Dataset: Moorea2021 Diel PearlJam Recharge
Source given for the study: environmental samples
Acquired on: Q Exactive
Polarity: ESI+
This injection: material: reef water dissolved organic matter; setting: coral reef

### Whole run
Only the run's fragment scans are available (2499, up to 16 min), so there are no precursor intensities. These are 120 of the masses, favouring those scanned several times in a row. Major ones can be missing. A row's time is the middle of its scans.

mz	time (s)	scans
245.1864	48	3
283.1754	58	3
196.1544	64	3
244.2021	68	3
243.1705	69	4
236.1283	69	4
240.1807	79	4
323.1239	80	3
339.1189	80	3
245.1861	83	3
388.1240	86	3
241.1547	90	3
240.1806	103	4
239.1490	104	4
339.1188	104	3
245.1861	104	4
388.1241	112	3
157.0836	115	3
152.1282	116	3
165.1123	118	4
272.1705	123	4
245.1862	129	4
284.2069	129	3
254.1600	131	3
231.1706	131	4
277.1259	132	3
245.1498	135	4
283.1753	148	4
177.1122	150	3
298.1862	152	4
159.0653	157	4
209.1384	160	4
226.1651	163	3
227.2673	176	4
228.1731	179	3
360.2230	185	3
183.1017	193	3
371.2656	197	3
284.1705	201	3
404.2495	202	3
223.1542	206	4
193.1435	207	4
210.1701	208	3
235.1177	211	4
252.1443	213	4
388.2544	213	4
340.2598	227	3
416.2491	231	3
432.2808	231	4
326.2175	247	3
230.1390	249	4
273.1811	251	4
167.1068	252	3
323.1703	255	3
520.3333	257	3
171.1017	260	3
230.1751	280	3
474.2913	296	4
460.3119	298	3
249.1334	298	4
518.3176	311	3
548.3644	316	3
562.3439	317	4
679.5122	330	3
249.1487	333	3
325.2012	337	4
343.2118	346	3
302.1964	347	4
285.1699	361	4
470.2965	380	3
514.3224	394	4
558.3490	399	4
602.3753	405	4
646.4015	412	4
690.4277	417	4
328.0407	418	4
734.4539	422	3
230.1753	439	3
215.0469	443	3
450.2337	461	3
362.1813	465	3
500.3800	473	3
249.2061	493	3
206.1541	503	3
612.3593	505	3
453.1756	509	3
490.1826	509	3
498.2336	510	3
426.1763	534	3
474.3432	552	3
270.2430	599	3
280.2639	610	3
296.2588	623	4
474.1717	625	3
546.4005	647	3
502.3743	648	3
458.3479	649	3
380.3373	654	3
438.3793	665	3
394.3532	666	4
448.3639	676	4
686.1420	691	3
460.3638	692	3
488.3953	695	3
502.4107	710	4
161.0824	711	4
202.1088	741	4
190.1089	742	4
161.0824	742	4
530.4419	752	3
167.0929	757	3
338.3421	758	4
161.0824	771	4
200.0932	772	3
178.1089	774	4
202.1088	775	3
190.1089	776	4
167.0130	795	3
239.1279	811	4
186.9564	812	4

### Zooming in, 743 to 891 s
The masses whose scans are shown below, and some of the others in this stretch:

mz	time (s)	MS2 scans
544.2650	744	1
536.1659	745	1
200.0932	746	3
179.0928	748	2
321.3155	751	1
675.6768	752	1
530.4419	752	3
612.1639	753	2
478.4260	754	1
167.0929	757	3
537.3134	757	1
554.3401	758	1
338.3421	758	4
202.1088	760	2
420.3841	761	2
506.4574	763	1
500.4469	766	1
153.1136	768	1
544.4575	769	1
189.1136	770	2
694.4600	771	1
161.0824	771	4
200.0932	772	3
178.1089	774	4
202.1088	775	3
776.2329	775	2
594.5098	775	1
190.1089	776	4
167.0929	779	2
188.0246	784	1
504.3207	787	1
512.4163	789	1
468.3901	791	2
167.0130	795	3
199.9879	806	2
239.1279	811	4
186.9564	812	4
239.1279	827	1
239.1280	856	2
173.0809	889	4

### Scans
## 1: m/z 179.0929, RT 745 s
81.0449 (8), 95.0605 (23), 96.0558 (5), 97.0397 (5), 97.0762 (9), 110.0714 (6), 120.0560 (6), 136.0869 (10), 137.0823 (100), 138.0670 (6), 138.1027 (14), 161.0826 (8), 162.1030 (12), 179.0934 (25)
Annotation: C8H11N4O+; most likely C8H10N4O as [M+H]+. No structure assigned. (p = 0.82).
Fragment ions: m/z 81.0449 C4H5N2+ (C4H6N2O lost); m/z 95.0605 C5H7N2+ (C3H4N2O lost); m/z 96.0558 C4H6N3+ (C4H5NO lost); m/z 97.0397 C4H5N2O+ (C4H6N2 lost); m/z 97.0762 C5H9N2+ (C3H2N2O lost); m/z 110.0714 C5H8N3+ (C3H3NO lost); m/z 120.0560 C6H6N3+ (C2H5NO lost); m/z 136.0869 C7H10N3+ (HNCO lost); m/z 137.0823 C6H9N4+ (C2H2O lost); m/z 138.0670 C6H8N3O+ (C2H3N lost); m/z 161.0826 C8H9N4+ (H2O lost); m/z 179.0934 precursor

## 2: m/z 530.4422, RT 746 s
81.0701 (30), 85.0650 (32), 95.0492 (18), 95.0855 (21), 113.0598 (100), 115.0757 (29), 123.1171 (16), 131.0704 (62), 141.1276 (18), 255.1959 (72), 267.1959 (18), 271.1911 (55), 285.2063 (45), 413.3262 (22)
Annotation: Composition C30H60NO6+; not identified further. (p = 0.98).
Fragment ions: m/z 81.0701 C6H9+; m/z 85.0650 C5H9O+; m/z 95.0492 C6H7O+; m/z 95.0855 C7H11+; m/z 113.0598 C6H9O2+; m/z 115.0757 C6H11O2+; m/z 123.1171 C9H15+; m/z 131.0704 C6H11O3+; m/z 141.1276 C9H17O+; m/z 255.1959 C15H27O3+; m/z 267.1959 C16H27O3+; m/z 271.1911 C15H27O4+; m/z 285.2063 C16H29O4+; m/z 413.3262 C24H45O5+

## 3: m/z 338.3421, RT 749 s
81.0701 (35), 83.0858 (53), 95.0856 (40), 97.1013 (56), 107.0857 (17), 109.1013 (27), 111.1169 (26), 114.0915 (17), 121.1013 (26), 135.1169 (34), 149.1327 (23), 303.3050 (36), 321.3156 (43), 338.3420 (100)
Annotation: Composition C22H44NO+; not identified further. May be an in-source fragment. (p = 1.00).
Fragment ions: m/z 81.0701 C6H9+; m/z 83.0858 C6H11+; m/z 95.0856 C7H11+; m/z 97.1013 C7H13+; m/z 107.0857 C8H11+; m/z 109.1013 C8H13+; m/z 111.1169 C8H15+; m/z 114.0915 C6H12NO+; m/z 121.1013 C9H13+; m/z 135.1169 C10H15+; m/z 149.1327 C11H17+; m/z 303.3050 C22H39+ (H2O + NH3 lost); m/z 321.3156 C22H41O+ (NH3 lost); m/z 338.3420 precursor

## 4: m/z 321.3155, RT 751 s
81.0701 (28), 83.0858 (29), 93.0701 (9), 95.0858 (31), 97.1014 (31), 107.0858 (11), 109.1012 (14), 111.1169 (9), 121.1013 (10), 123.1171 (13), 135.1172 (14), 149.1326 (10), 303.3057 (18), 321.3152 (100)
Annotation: Composition C22H41O+; not identified further. May be an in-source fragment. (p = 1.00).
Fragment ions: m/z 81.0701 C6H9+; m/z 83.0858 C6H11+; m/z 93.0701 C7H9+; m/z 95.0858 C7H11+; m/z 97.1014 C7H13+; m/z 107.0858 C8H11+; m/z 109.1012 C8H13+; m/z 111.1169 C8H15+; m/z 121.1013 C9H13+; m/z 123.1171 C9H15+; m/z 135.1172 C10H15+; m/z 149.1326 C11H17+; m/z 303.3057 C22H39+ (H2O lost); m/z 321.3152 precursor

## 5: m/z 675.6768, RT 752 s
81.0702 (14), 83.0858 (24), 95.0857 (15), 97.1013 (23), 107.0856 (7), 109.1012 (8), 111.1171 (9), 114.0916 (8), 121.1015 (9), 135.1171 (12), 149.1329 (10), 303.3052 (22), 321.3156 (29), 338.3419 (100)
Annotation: Composition C44H87N2O2+; not identified further. (p = 0.99). Class: Fatty Acyls.
Fragment ions: m/z 81.0702 C6H9+; m/z 83.0858 C6H11+; m/z 95.0857 C7H11+; m/z 97.1013 C7H13+; m/z 107.0856 C8H11+; m/z 109.1012 C8H13+; m/z 111.1171 C8H15+; m/z 114.0916 C6H12NO+; m/z 121.1015 C9H13+; m/z 135.1171 C10H15+; m/z 149.1329 C11H17+; m/z 303.3052 C22H39+; m/z 321.3156 C22H41O+; m/z 338.3419 C22H44NO+

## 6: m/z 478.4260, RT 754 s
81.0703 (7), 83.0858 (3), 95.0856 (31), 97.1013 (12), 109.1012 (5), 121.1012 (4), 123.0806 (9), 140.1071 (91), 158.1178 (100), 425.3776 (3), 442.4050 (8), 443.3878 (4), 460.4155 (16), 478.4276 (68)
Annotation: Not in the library, but it fragments like FA 22:1 amide of gamma-aminobutyric acid offset by +54.0470 = +C4H6. Likely C30H55NO3, observed as [M+H]+. The formula is firmer than the structure.
Fragment ions: m/z 81.0703 C6H9+; m/z 83.0858 C6H11+; m/z 95.0856 C7H11+; m/z 97.1013 C7H13+; m/z 109.1012 C8H13+; m/z 121.1012 C9H13+; m/z 140.1071 C8H14NO+; m/z 158.1178 C8H16NO2+; m/z 478.4276 precursor

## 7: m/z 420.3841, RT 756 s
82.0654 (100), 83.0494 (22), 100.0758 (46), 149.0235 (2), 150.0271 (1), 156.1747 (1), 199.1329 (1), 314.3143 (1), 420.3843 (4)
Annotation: Composition C27H50NO2+; not identified further. (p = 0.94).
Fragment ions: m/z 82.0654 C5H8N+; m/z 83.0494 C5H7O+; m/z 100.0758 C5H10NO+; m/z 420.3843 precursor

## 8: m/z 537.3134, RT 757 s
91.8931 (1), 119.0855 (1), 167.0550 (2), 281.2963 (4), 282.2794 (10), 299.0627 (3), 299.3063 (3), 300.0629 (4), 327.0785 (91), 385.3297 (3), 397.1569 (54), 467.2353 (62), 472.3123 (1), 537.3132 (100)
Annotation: C33H46O4P+; most likely C33H45O4P as [M+H]+. No structure assigned. (p = 0.78). Class: Organic phosphoric acids and derivatives.
Ranked candidates for C33H45O4P [M+H]+: tris[4-(2-methylbutan-2-yl)phenyl] phosphate, CCC(C)(C)c1ccc(OP(=O)(Oc2ccc(C(C)(C)CC)cc2)Oc2ccc(C(C)(C)CC)cc2)cc1 0.49; tris[2-(2-methylbutan-2-yl)phenyl] phosphate, CCC(C)(C)c1ccccc1OP(=O)(Oc1ccccc1C(C)(C)CC)Oc1ccccc1C(C)(C)CC 0.03; tris(4-pentan-3-ylphenyl) phosphate, CCC(CC)c1ccc(OP(=O)(Oc2ccc(C(CC)CC)cc2)Oc2ccc(C(CC)CC)cc2)cc1 0.03; other 0.45
Fragment ions: m/z 327.0785 C18H16O4P+; m/z 397.1569 C23H26O4P+; m/z 467.2353 C28H36O4P+ (C5H10 lost); m/z 537.3132 precursor

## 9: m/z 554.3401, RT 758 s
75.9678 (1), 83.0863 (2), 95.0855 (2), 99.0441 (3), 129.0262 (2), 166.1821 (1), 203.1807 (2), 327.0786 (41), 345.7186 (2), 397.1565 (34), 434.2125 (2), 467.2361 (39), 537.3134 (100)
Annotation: Comes out with scan 8, and the two masses fit one molecule, C33H45O4P, as [M+H]+ there and [M+NH4]+ here. So this ion is probably C33H49NO4P+.
Ranked candidates for C33H45O4P [M+NH4]+: tris[4-(2-methylbutan-2-yl)phenyl] phosphate, CCC(C)(C)c1ccc(OP(=O)(Oc2ccc(C(C)(C)CC)cc2)Oc2ccc(C(C)(C)CC)cc2)cc1 0.46; tris(4-pentylphenyl) phosphate, CCCCCc1ccc(OP(=O)(Oc2ccc(CCCCC)cc2)Oc2ccc(CCCCC)cc2)cc1 0.05; other 0.49
Fragment ions: m/z 327.0786 C18H16O4P+; m/z 397.1565 C23H26O4P+; m/z 467.2361 C28H36O4P+ (C5H13N lost); m/z 537.3134 C33H46O4P+ (NH3 lost)

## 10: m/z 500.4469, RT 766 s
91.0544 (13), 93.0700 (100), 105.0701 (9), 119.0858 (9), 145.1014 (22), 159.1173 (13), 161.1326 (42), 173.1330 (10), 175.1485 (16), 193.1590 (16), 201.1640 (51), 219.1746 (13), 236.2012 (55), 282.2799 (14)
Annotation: Composition C33H58NO2+; not identified further. (p = 0.91).
Fragment ions: m/z 91.0544 C7H7+; m/z 93.0700 C7H9+; m/z 105.0701 C8H9+; m/z 119.0858 C9H11+; m/z 145.1014 C11H13+; m/z 159.1173 C12H15+; m/z 161.1326 C12H17+; m/z 173.1330 C13H17+; m/z 175.1485 C13H19+; m/z 193.1590 C13H21O+; m/z 201.1640 C15H21+; m/z 219.1746 C15H23O+; m/z 236.2012 C15H26NO+; m/z 282.2799 C18H36NO+

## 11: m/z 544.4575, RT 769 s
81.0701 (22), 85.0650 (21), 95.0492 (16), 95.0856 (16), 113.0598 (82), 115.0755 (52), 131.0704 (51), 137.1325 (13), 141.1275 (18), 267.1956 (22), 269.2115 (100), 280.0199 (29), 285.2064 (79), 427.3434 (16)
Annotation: C31H62NO6+; most likely C31H58O6 as [M+NH4]+. No structure assigned. (p = 0.92).
Fragment ions: m/z 81.0701 C6H9+; m/z 85.0650 C5H9O+; m/z 95.0492 C6H7O+; m/z 95.0856 C7H11+; m/z 113.0598 C6H9O2+; m/z 115.0755 C6H11O2+; m/z 131.0704 C6H11O3+; m/z 137.1325 C10H17+; m/z 141.1275 C9H17O+; m/z 267.1956 C16H27O3+; m/z 269.2115 C16H29O3+; m/z 285.2064 C16H29O4+; m/z 427.3434 C25H47O5+

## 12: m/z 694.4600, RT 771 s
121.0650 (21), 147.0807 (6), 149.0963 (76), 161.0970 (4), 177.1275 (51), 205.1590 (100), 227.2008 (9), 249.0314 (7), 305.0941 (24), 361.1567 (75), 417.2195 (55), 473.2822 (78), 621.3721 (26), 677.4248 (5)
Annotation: Best ion formula, uncertain: C42H65NO5P+. Another ion of the same compound would help confirm this. (p = 0.80).
Fragment ions: m/z 121.0650 C8H9O+; m/z 147.0807 C10H11O+; m/z 149.0963 C10H13O+; m/z 177.1275 C12H17O+; m/z 205.1590 C14H21O+; m/z 227.2008 C14H27O2+; m/z 249.0314 C12H10O4P+; m/z 305.0941 C16H18O4P+; m/z 361.1567 C20H26O4P+; m/z 417.2195 C24H34O4P+; m/z 473.2822 C28H42O4P+; m/z 621.3721 C38H54O5P+ (C4H11N lost)

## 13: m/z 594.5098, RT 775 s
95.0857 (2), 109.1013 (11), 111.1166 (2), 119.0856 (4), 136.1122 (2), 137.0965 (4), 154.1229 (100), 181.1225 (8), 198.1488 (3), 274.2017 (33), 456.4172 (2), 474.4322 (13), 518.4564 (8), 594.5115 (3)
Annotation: Best ion formula, uncertain: C36H68NO5+. (p = 0.75).
Fragment ions: m/z 109.1013 C8H13+; m/z 154.1229 C9H16NO+; m/z 181.1225 C11H17O2+; m/z 274.2017 C14H28NO4+; m/z 474.4322 C31H56NO2+; m/z 518.4564 C33H60NO3+ (C3H8O2 lost); m/z 594.5115 precursor

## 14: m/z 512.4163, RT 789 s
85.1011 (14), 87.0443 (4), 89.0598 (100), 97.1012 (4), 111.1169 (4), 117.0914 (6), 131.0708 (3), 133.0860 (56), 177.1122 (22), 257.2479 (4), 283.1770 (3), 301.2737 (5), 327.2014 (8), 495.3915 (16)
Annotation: Likely Dodecylheptaglycol, CCCCCCCCCCCCOCCOCCOCCOCCOCCOCCOCCO or a close isomer (C26H54O8, [M+NH4]+). (p = 0.70). Class: Organooxygen compounds.
Fragment ions: m/z 85.1011 C6H13+; m/z 89.0598 C4H9O2+; m/z 97.1012 C7H13+; m/z 111.1169 C8H15+; m/z 117.0914 C6H13O2+; m/z 133.0860 C6H13O3+; m/z 177.1122 C8H17O4+; m/z 327.2014 C14H31O8+

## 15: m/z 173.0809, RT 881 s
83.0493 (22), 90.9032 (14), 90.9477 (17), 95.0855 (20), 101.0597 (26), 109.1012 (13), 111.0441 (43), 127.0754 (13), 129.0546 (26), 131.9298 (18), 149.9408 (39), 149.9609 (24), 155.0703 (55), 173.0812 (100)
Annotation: Composition C8H13O4+; not identified further. May be an in-source fragment. (p = 0.99).
Fragment ions: m/z 83.0493 C5H7O+ (C3H6O3 lost); m/z 95.0855 C7H11+ (CH2O4 lost); m/z 101.0597 C5H9O2+ (C3H4O2 lost); m/z 111.0441 C6H7O2+ (C2H6O2 lost); m/z 127.0754 C7H11O2+ (CH2O2 lost); m/z 129.0546 C6H9O3+ (C2H4O lost); m/z 155.0703 C8H11O3+ (H2O lost); m/z 173.0812 precursor

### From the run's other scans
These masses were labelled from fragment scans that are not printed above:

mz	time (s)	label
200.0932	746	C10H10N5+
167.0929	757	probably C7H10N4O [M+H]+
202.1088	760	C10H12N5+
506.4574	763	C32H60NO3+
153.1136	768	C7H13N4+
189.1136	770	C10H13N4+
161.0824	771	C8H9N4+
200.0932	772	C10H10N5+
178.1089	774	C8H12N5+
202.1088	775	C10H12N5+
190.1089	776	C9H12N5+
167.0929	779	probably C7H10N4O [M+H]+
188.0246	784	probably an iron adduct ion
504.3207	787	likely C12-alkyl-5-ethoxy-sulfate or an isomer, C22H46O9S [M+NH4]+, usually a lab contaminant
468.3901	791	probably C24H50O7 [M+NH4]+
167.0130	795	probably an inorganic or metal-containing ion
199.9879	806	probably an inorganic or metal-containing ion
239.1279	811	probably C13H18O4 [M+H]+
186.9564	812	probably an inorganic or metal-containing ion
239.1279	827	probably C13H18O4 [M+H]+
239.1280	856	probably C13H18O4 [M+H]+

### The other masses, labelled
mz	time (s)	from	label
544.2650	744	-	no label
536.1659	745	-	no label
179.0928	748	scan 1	probably C8H10N4O [M+H]+
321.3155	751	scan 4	C22H41O+
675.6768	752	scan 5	C44H87N2O2+
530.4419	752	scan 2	C30H60NO6+
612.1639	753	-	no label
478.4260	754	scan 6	probably C30H55NO3 [M+H]+
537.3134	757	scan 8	probably C33H45O4P [M+H]+
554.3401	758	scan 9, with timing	probably [M+NH4]+ of the molecule that gives 537.3134 (C33H45O4P)
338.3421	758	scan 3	C22H44NO+
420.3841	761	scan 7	C27H50NO2+
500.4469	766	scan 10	C33H58NO2+
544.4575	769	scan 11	probably C31H58O6 [M+NH4]+
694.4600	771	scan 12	tentatively C42H65NO5P+
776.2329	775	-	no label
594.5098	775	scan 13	tentatively C36H68NO5+
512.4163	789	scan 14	likely Dodecylheptaglycol or an isomer, C26H54O8 [M+NH4]+, usually a lab contaminant
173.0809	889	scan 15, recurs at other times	C8H13O4+ (perhaps background, or a peak's tail)

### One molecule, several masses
- At 757 s, 2 masses probably come from one molecule, C33H45O4P: 537.3134 [M+H]+ and 554.3401 [M+NH4]+.